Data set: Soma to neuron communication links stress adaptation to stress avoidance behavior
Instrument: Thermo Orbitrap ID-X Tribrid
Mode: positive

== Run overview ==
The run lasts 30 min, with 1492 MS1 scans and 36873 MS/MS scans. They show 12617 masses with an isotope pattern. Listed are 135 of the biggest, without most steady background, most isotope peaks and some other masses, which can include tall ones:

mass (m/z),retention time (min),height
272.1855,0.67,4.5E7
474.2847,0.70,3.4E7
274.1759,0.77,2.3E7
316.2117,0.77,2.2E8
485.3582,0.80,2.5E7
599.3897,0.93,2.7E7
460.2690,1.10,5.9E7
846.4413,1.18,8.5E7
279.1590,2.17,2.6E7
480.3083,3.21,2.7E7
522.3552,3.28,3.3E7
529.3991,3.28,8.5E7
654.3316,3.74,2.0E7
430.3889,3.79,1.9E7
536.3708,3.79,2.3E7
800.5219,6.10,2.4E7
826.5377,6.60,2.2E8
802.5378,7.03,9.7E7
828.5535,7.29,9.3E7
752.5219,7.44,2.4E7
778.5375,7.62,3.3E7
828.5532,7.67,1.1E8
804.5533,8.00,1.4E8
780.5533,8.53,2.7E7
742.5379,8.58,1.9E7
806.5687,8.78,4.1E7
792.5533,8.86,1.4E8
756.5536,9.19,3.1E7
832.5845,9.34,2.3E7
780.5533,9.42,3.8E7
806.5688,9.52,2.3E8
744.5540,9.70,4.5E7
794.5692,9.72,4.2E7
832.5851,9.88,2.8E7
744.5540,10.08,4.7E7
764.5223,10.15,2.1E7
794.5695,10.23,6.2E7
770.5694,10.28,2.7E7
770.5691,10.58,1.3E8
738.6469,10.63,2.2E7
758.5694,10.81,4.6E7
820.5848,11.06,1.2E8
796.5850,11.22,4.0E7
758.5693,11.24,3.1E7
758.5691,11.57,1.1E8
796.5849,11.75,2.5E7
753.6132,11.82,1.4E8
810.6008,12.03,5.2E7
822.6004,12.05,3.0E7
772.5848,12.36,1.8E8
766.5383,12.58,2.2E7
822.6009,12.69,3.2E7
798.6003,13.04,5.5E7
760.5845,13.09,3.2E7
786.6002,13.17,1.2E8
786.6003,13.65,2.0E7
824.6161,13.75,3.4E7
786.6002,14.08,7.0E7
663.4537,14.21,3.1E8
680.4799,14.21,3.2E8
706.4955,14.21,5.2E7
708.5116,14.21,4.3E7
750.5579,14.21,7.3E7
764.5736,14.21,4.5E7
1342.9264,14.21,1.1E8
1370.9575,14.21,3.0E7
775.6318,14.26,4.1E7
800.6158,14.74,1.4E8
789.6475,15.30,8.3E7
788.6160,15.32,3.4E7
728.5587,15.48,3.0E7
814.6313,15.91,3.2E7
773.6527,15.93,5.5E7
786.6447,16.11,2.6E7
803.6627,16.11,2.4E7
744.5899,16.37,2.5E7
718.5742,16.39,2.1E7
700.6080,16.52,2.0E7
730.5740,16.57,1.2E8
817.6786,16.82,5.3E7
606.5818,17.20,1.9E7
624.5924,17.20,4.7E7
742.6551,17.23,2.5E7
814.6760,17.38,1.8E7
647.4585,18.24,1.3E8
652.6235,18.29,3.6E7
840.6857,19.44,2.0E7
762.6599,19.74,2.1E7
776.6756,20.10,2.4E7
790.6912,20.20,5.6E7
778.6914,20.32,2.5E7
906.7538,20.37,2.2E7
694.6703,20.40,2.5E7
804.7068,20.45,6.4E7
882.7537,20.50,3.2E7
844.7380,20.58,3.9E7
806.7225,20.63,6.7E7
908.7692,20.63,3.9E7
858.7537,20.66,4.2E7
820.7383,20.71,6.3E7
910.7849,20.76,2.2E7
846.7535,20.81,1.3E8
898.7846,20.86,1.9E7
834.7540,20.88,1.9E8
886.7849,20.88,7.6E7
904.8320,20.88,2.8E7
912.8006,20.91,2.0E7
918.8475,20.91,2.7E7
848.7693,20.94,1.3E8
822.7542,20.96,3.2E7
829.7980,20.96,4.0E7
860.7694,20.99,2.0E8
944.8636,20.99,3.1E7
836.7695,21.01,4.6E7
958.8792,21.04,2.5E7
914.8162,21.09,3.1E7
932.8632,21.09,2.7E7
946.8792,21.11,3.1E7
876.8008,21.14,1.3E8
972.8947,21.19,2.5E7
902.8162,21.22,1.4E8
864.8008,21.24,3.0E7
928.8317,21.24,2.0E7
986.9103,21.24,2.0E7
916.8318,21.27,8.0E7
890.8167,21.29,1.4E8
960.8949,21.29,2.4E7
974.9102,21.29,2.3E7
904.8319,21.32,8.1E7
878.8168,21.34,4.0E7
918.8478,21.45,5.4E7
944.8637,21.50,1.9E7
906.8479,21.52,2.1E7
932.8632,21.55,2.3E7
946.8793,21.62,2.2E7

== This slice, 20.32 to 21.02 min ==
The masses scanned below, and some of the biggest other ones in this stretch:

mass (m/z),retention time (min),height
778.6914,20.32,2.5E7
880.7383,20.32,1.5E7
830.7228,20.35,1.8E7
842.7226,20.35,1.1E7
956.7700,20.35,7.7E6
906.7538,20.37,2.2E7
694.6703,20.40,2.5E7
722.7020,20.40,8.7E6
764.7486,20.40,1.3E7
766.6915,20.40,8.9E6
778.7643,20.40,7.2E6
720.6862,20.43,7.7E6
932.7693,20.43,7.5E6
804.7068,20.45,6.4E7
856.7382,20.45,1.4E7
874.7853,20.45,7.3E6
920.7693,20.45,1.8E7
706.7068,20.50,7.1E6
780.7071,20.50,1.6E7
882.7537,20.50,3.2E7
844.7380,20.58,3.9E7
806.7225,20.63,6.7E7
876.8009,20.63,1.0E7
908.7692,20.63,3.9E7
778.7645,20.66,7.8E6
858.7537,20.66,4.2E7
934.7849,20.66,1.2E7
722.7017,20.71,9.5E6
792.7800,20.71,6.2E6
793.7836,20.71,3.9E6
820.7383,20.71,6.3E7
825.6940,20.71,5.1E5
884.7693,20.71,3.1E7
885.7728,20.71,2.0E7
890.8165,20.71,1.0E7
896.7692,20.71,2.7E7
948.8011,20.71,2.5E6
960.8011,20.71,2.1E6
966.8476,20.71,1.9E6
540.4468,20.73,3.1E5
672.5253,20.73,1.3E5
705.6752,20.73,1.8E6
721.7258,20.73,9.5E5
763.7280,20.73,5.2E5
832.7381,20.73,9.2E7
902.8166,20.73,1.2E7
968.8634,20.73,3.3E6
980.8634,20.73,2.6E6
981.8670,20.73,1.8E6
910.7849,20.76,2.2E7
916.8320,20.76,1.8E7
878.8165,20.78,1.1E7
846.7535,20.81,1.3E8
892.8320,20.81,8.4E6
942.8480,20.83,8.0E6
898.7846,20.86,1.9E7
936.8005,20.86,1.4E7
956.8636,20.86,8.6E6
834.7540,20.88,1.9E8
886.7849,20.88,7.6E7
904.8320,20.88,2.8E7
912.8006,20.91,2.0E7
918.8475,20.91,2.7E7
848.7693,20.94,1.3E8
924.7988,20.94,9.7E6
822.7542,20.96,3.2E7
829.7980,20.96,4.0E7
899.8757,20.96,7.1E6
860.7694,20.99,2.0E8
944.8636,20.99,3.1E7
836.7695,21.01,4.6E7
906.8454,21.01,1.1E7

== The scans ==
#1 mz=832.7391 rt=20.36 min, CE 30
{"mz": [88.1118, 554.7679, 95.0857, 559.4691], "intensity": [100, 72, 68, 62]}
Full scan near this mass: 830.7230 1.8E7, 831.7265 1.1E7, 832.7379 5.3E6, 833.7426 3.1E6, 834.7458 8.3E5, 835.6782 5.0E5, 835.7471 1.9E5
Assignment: Composition C52H98NO6+; not identified further.
Annotated peaks:
95.0857 = C7H11+

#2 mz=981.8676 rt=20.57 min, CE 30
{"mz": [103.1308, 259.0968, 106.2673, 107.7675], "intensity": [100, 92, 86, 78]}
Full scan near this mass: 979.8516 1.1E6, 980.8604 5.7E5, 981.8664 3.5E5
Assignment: Tentative composition C63H114NO6+. What was isolated is the M+1 isotope of that ion.

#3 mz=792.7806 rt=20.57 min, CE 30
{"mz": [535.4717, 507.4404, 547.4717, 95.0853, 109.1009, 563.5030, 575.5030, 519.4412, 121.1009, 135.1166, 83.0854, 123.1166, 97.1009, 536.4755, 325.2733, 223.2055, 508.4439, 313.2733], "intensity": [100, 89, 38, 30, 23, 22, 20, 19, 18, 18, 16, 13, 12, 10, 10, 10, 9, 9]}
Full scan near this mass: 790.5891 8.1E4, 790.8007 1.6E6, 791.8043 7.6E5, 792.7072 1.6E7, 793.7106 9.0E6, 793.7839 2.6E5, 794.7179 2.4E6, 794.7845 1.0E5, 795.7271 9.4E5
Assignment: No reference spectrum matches. No formula scored well. Low-mass fragments fit 135.1166 C10H15+, 123.1166 C9H15+, 121.1009 C9H13+, 109.1009 C8H13+, 97.1009 C7H13+, 95.0853 C7H11+, 83.0854 C6H11+. The spectrum may be mixed.

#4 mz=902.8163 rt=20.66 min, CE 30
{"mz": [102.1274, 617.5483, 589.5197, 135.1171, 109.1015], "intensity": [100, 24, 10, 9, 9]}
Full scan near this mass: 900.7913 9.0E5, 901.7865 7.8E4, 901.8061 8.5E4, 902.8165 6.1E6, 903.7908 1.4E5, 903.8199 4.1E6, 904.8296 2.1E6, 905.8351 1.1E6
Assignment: Composition C57H108NO6+; not identified further.
Annotated peaks:
102.1274 = C6H16N+
109.1015 = C8H13+
135.1171 = C10H15+
589.5197 = C38H69O4+
617.5483 = C40H73O4+

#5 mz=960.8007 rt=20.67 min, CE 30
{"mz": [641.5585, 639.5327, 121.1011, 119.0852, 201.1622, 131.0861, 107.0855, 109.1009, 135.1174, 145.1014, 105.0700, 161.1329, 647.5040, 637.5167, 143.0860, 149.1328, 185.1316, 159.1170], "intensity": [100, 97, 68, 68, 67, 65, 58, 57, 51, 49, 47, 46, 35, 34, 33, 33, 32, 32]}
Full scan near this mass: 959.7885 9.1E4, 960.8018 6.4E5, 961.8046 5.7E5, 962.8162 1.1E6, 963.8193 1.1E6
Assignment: Composition C62H106NO6+; not identified further.
Annotated peaks:
105.0700 = C8H9+
107.0855 = C8H11+
109.1009 = C8H13+
119.0852 = C9H11+
121.1011 = C9H13+
131.0861 = C10H11+
135.1174 = C10H15+
143.0860 = C11H11+
145.1014 = C11H13+
149.1328 = C11H17+
159.1170 = C12H15+
161.1329 = C12H17+
185.1316 = C14H17+
637.5167 = C42H69O4+
639.5327 = C42H71O4+
647.5040 = C43H67O4+

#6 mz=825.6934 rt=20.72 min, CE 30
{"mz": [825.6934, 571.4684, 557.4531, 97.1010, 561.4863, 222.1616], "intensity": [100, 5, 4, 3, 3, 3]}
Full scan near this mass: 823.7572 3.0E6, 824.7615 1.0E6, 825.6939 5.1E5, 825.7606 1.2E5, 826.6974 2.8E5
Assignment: Ion C51H94NaO6+, likely [M+Na]+ of C51H94O6; structure open. Class: Glycerolipids. A better scan would help confirm this.
Annotated peaks:
97.1010 = C7H13+
222.1616 = C14H22O2+•
557.4531 = C34H62NaO4+
561.4863 = C36H65O4+
571.4684 = C35H64NaO4+
825.6934 = C51H94NaO6+ precursor

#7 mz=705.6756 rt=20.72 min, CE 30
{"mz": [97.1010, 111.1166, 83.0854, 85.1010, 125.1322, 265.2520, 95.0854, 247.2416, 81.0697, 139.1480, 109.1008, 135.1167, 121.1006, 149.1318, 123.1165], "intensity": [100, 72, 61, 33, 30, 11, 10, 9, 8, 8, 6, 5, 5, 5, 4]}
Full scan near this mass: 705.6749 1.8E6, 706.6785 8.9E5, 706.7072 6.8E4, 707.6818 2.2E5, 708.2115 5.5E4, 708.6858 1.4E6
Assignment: Tentative composition C46H89O4+.
Annotated peaks:
81.0697 = C6H9+
83.0854 = C6H11+
85.1010 = C6H13+
95.0854 = C7H11+
97.1010 = C7H13+
109.1008 = C8H13+
111.1166 = C8H15+
121.1006 = C9H13+
123.1165 = C9H15+
125.1322 = C9H17+
135.1167 = C10H15+
139.1480 = C10H19+
149.1318 = C11H17+
247.2416 = C18H31+
265.2520 = C18H33O+

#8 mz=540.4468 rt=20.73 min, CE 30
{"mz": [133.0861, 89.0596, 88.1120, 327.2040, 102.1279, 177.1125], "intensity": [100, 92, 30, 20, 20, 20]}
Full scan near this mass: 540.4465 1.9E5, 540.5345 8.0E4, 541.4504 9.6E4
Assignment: Composition C28H62NO8+; not identified further.

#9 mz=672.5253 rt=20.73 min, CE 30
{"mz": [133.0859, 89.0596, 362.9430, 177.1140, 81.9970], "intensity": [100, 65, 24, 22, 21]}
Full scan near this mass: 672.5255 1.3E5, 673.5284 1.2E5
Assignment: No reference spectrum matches. No formula scored well. Low-mass fragments fit 133.0859 C6H13O3+, 89.0596 C4H9O2+. Commonly read as 133.0859 (polyethylene glycol unit), 89.0596 (polyethylene glycol unit), though other structures fit.

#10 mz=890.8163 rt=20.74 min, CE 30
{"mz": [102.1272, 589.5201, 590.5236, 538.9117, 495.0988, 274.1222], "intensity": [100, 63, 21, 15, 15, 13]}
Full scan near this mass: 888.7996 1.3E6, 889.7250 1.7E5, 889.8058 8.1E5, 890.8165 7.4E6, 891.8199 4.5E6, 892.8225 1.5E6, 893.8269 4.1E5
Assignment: Tentative composition C56H108NO6+.

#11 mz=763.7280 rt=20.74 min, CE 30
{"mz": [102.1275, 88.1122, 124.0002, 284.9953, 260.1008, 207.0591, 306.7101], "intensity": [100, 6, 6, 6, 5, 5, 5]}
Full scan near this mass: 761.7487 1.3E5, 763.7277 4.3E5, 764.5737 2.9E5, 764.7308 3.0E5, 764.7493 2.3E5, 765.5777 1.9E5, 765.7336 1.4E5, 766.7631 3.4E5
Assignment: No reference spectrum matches. No formula scored well. Low-mass fragments fit 102.1275 C6H16N+, 88.1122 C5H14N+.

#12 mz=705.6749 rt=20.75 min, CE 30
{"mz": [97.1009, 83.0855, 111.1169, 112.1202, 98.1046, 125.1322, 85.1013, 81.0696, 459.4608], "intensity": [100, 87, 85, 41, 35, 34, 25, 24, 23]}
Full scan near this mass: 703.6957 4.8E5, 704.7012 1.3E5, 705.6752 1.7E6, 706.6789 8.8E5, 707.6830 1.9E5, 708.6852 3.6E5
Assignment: Tentative composition C46H89O4+.
Annotated peaks:
81.0696 = C6H9+
83.0855 = C6H11+
85.1013 = C6H13+
97.1009 = C7H13+
111.1169 = C8H15+
125.1322 = C9H17+

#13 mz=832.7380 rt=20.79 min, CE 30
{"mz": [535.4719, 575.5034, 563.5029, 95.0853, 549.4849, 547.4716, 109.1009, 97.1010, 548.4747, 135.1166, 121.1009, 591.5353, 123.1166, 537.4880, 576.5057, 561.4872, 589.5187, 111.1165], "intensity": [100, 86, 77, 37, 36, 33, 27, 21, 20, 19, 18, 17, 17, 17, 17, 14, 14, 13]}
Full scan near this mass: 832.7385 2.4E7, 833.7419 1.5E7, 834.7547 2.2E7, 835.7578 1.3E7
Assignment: [M+NH4]+ of TG 49:3, C52H94O6 (rule-based lipid annotation).
Annotated peaks:
95.0853 = C7H11+
97.1010 = C7H13+
109.1009 = C8H13+
111.1165 = C8H15+
121.1009 = C9H13+
123.1166 = C9H15+
135.1166 = C10H15+
535.4719 = C34H63O4+
537.4880 = C34H65O4+
547.4716 = C35H63O4+
561.4872 = C36H65O4+
563.5029 = C36H67O4+
575.5034 = C37H67O4+
589.5187 = C38H69O4+
591.5353 = C38H71O4+

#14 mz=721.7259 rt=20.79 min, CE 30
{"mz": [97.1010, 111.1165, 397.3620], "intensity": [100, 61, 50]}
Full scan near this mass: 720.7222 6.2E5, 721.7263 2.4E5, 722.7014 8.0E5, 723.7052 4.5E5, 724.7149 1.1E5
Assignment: Ion C47H94NO3+, likely [M+NH4]+ of C47H90O3; structure open. What was isolated is the M+1 isotope of that ion.

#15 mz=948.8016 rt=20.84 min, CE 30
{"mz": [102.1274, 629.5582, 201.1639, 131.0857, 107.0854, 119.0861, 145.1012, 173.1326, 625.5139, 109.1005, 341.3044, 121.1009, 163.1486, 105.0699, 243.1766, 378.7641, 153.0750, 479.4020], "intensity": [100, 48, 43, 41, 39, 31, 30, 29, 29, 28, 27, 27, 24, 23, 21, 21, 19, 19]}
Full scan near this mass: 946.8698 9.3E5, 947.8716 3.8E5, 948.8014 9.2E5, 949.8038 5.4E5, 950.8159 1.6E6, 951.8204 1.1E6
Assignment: Composition C61H106NO6+; not identified further. Class: Glycerolipids.
Annotated peaks:
105.0699 = C8H9+
107.0854 = C8H11+
109.1005 = C8H13+
119.0861 = C9H11+
121.1009 = C9H13+
131.0857 = C10H11+
145.1012 = C11H13+
153.0750 = C5H13O5+
163.1486 = C12H19+
173.1326 = C13H17+
201.1639 = C15H21+
341.3044 = C21H41O3+

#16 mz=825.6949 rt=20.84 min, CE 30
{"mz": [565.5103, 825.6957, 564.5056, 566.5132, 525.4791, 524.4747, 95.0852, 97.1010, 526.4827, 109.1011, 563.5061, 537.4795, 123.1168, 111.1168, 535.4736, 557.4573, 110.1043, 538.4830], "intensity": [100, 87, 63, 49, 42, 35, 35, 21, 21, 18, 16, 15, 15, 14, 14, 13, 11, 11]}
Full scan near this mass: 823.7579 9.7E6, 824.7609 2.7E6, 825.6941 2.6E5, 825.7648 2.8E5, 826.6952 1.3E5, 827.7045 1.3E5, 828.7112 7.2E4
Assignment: Composition C51H94NaO6+; not identified further. The spectrum may be mixed.

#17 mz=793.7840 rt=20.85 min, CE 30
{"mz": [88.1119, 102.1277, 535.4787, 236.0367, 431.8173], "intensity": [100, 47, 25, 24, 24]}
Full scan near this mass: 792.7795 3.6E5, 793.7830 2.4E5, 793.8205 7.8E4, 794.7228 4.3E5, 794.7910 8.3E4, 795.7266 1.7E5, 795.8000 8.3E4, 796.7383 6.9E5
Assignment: Tentative composition C51H102NO4+. What was isolated is the M+1 isotope of that ion.

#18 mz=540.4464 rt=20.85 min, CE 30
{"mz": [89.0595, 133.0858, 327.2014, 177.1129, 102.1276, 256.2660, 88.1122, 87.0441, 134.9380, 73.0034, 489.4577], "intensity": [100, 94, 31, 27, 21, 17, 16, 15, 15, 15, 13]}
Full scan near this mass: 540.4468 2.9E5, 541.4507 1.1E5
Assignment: Composition C28H62NO8+; not identified further.
Annotated peaks:
87.0441 = C4H7O2+
327.2014 = C14H31O8+

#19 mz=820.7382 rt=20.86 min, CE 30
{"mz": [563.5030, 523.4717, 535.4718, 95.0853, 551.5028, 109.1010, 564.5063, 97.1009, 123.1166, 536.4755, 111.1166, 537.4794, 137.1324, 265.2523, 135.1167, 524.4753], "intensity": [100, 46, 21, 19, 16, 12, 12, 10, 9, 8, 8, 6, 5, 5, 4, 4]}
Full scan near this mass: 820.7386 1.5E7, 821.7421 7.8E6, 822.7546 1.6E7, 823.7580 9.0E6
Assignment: Appears at about the same time as scan 6, and the two masses fit one molecule, C51H94O6, as [M+Na]+ there and [M+NH4]+ here. The ion is then C51H98NO6+.
Annotated peaks:
95.0853 = C7H11+
97.1009 = C7H13+
109.1010 = C8H13+
111.1166 = C8H15+
123.1166 = C9H15+
135.1167 = C10H15+
137.1324 = C10H17+
265.2523 = C18H33O+
523.4717 = C33H63O4+
535.4718 = C34H63O4+
551.5028 = C35H67O4+
563.5030 = C36H67O4+

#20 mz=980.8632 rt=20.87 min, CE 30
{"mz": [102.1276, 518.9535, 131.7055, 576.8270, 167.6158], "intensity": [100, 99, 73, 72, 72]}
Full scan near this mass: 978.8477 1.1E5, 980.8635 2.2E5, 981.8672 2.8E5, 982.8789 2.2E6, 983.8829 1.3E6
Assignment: Tentative composition C63H114NO6+. Some main peaks are unassigned, so the spectrum may be mixed.

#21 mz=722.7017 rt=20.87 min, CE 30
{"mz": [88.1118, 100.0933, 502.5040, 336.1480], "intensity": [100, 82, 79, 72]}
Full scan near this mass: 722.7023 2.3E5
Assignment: Tentative composition C46H92NO4+. A better scan would help confirm this.

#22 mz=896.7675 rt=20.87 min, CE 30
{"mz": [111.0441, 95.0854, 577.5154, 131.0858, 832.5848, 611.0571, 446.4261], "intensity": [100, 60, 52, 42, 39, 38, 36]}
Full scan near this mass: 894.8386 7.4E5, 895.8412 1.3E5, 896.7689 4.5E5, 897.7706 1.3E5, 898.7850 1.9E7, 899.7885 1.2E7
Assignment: Ion C57H102NO6+, likely [M+NH4]+ of C57H98O6; structure open. A better scan would help confirm this.
Annotated peaks:
95.0854 = C7H11+
111.0441 = C6H7O2+
131.0858 = C10H11+

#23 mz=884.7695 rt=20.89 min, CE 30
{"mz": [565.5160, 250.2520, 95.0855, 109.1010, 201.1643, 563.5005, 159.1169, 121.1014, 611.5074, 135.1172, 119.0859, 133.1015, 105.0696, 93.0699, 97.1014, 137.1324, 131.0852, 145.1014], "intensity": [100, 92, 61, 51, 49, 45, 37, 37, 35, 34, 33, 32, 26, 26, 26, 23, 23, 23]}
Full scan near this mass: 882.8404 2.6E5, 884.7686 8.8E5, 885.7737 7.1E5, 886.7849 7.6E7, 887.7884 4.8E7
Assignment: Composition C56H102NO6+; not identified further.
Annotated peaks:
93.0699 = C7H9+
95.0855 = C7H11+
97.1014 = C7H13+
105.0696 = C8H9+
109.1010 = C8H13+
119.0859 = C9H11+
121.1014 = C9H13+
131.0852 = C10H11+
133.1015 = C10H13+
135.1172 = C10H15+
137.1324 = C10H17+
145.1014 = C11H13+
159.1169 = C12H15+
201.1643 = C15H21+
250.2520 = C17H32N+

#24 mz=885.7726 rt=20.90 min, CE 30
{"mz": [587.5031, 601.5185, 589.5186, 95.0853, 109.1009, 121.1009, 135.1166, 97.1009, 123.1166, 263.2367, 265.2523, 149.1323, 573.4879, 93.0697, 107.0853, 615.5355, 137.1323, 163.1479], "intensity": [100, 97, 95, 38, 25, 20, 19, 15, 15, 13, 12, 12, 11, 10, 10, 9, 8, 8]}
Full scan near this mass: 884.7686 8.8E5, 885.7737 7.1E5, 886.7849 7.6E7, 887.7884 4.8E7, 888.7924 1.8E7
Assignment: Tentative composition C56H102NO6+.

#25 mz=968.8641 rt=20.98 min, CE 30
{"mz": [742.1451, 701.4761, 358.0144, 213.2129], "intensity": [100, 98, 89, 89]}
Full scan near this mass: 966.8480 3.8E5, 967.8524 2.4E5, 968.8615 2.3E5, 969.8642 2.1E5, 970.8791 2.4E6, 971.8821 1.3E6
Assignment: Tentative composition C62H114NO6+. Some main peaks are unassigned, so the spectrum may be mixed.

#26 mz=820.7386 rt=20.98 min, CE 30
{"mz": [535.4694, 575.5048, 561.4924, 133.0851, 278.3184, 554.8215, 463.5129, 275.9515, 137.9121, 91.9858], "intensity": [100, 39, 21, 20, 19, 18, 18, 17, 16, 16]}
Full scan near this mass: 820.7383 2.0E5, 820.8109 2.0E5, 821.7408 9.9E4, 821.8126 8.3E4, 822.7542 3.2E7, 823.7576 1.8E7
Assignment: This mass peaks at the same time as that of scan 6, and together they fit one molecule, C51H94O6, as [M+Na]+ there and [M+NH4]+ here. [M+NH4]+ of TG 48:2, C51H94O6 (rule-based lipid annotation). Sum composition; the individual chains are not resolved.

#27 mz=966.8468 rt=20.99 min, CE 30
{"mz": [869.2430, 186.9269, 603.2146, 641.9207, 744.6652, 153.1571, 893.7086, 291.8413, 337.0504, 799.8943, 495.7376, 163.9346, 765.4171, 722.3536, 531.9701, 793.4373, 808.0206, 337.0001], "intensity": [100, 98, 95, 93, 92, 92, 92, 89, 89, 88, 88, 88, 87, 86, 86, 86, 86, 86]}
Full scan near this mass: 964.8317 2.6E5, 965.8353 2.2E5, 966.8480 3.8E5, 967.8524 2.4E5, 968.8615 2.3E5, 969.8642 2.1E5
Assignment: Tentative composition C62H112NO6+. A better scan would help confirm this. Some main peaks are unassigned, so the spectrum may be mixed.

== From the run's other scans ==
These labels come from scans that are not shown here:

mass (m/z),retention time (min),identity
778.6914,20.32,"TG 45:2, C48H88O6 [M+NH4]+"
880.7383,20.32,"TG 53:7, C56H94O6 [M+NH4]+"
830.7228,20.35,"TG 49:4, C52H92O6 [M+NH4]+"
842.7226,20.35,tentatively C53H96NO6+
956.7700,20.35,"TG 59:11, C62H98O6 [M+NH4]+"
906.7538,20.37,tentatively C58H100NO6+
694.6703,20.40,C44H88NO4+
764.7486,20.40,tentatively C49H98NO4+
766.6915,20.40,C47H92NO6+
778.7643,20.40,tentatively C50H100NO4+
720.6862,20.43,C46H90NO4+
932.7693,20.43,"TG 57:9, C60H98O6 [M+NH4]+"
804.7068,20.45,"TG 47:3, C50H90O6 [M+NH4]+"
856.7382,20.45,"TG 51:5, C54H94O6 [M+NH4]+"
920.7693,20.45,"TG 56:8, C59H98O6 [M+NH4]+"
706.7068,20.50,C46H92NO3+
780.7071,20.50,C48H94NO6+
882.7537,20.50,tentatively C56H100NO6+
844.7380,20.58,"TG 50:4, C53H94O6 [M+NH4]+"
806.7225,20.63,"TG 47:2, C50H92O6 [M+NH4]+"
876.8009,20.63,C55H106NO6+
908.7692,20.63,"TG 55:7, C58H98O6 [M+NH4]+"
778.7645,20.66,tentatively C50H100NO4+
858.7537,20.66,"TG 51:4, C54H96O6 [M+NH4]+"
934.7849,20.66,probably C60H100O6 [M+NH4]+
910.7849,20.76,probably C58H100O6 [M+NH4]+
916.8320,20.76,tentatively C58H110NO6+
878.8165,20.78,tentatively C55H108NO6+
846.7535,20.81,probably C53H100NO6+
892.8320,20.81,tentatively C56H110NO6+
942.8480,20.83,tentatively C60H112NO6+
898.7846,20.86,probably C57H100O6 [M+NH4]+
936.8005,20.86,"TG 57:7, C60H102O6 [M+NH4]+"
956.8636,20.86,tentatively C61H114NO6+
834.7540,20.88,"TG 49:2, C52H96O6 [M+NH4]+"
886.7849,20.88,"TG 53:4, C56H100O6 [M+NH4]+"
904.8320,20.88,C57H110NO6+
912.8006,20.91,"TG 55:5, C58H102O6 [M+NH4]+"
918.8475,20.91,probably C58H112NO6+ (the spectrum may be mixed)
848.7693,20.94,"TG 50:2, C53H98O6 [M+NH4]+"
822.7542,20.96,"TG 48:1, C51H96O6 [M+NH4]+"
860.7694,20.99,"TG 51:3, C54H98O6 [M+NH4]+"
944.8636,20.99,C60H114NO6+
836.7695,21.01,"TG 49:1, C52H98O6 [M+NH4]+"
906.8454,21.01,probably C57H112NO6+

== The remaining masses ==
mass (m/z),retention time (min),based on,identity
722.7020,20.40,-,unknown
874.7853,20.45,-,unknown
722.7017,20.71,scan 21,tentatively C46H92NO4+
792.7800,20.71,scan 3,unknown
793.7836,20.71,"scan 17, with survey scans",probably an isotope peak of 792.7800
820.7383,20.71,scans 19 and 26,"TG 48:2, C51H94O6 [M+NH4]+"
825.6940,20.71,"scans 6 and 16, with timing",probably [M+Na]+ of the molecule that gives 820.7383 (TG 48:2)
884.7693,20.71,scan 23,C56H102NO6+
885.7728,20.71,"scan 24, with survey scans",probably an isotope peak of 884.7693
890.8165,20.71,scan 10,tentatively C56H108NO6+
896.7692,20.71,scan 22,probably C57H98O6 [M+NH4]+
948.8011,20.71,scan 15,C61H106NO6+
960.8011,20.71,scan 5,C62H106NO6+
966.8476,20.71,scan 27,tentatively C62H112NO6+ (the spectrum may be mixed)
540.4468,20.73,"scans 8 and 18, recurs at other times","C28H62NO8+ (perhaps background, or a peak's tail)"
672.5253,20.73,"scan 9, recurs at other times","unknown (perhaps background, or a peak's tail)"
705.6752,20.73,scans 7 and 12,tentatively C46H89O4+
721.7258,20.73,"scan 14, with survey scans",probably an isotope peak of 720.7225
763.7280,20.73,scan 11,unknown
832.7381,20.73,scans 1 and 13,"TG 49:3, C52H94O6 [M+NH4]+"
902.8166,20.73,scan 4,C57H108NO6+
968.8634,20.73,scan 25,tentatively C62H114NO6+ (the spectrum may be mixed)
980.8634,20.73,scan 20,tentatively C63H114NO6+ (the spectrum may be mixed)
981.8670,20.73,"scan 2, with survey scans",probably an isotope peak of 980.8634
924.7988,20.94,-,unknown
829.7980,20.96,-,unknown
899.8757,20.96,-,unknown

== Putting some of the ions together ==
- At 20.71 min, 2 masses probably come from one molecule, TG 48:2 (C51H94O6): 820.7383 [M+NH4]+ and 825.6940 [M+Na]+.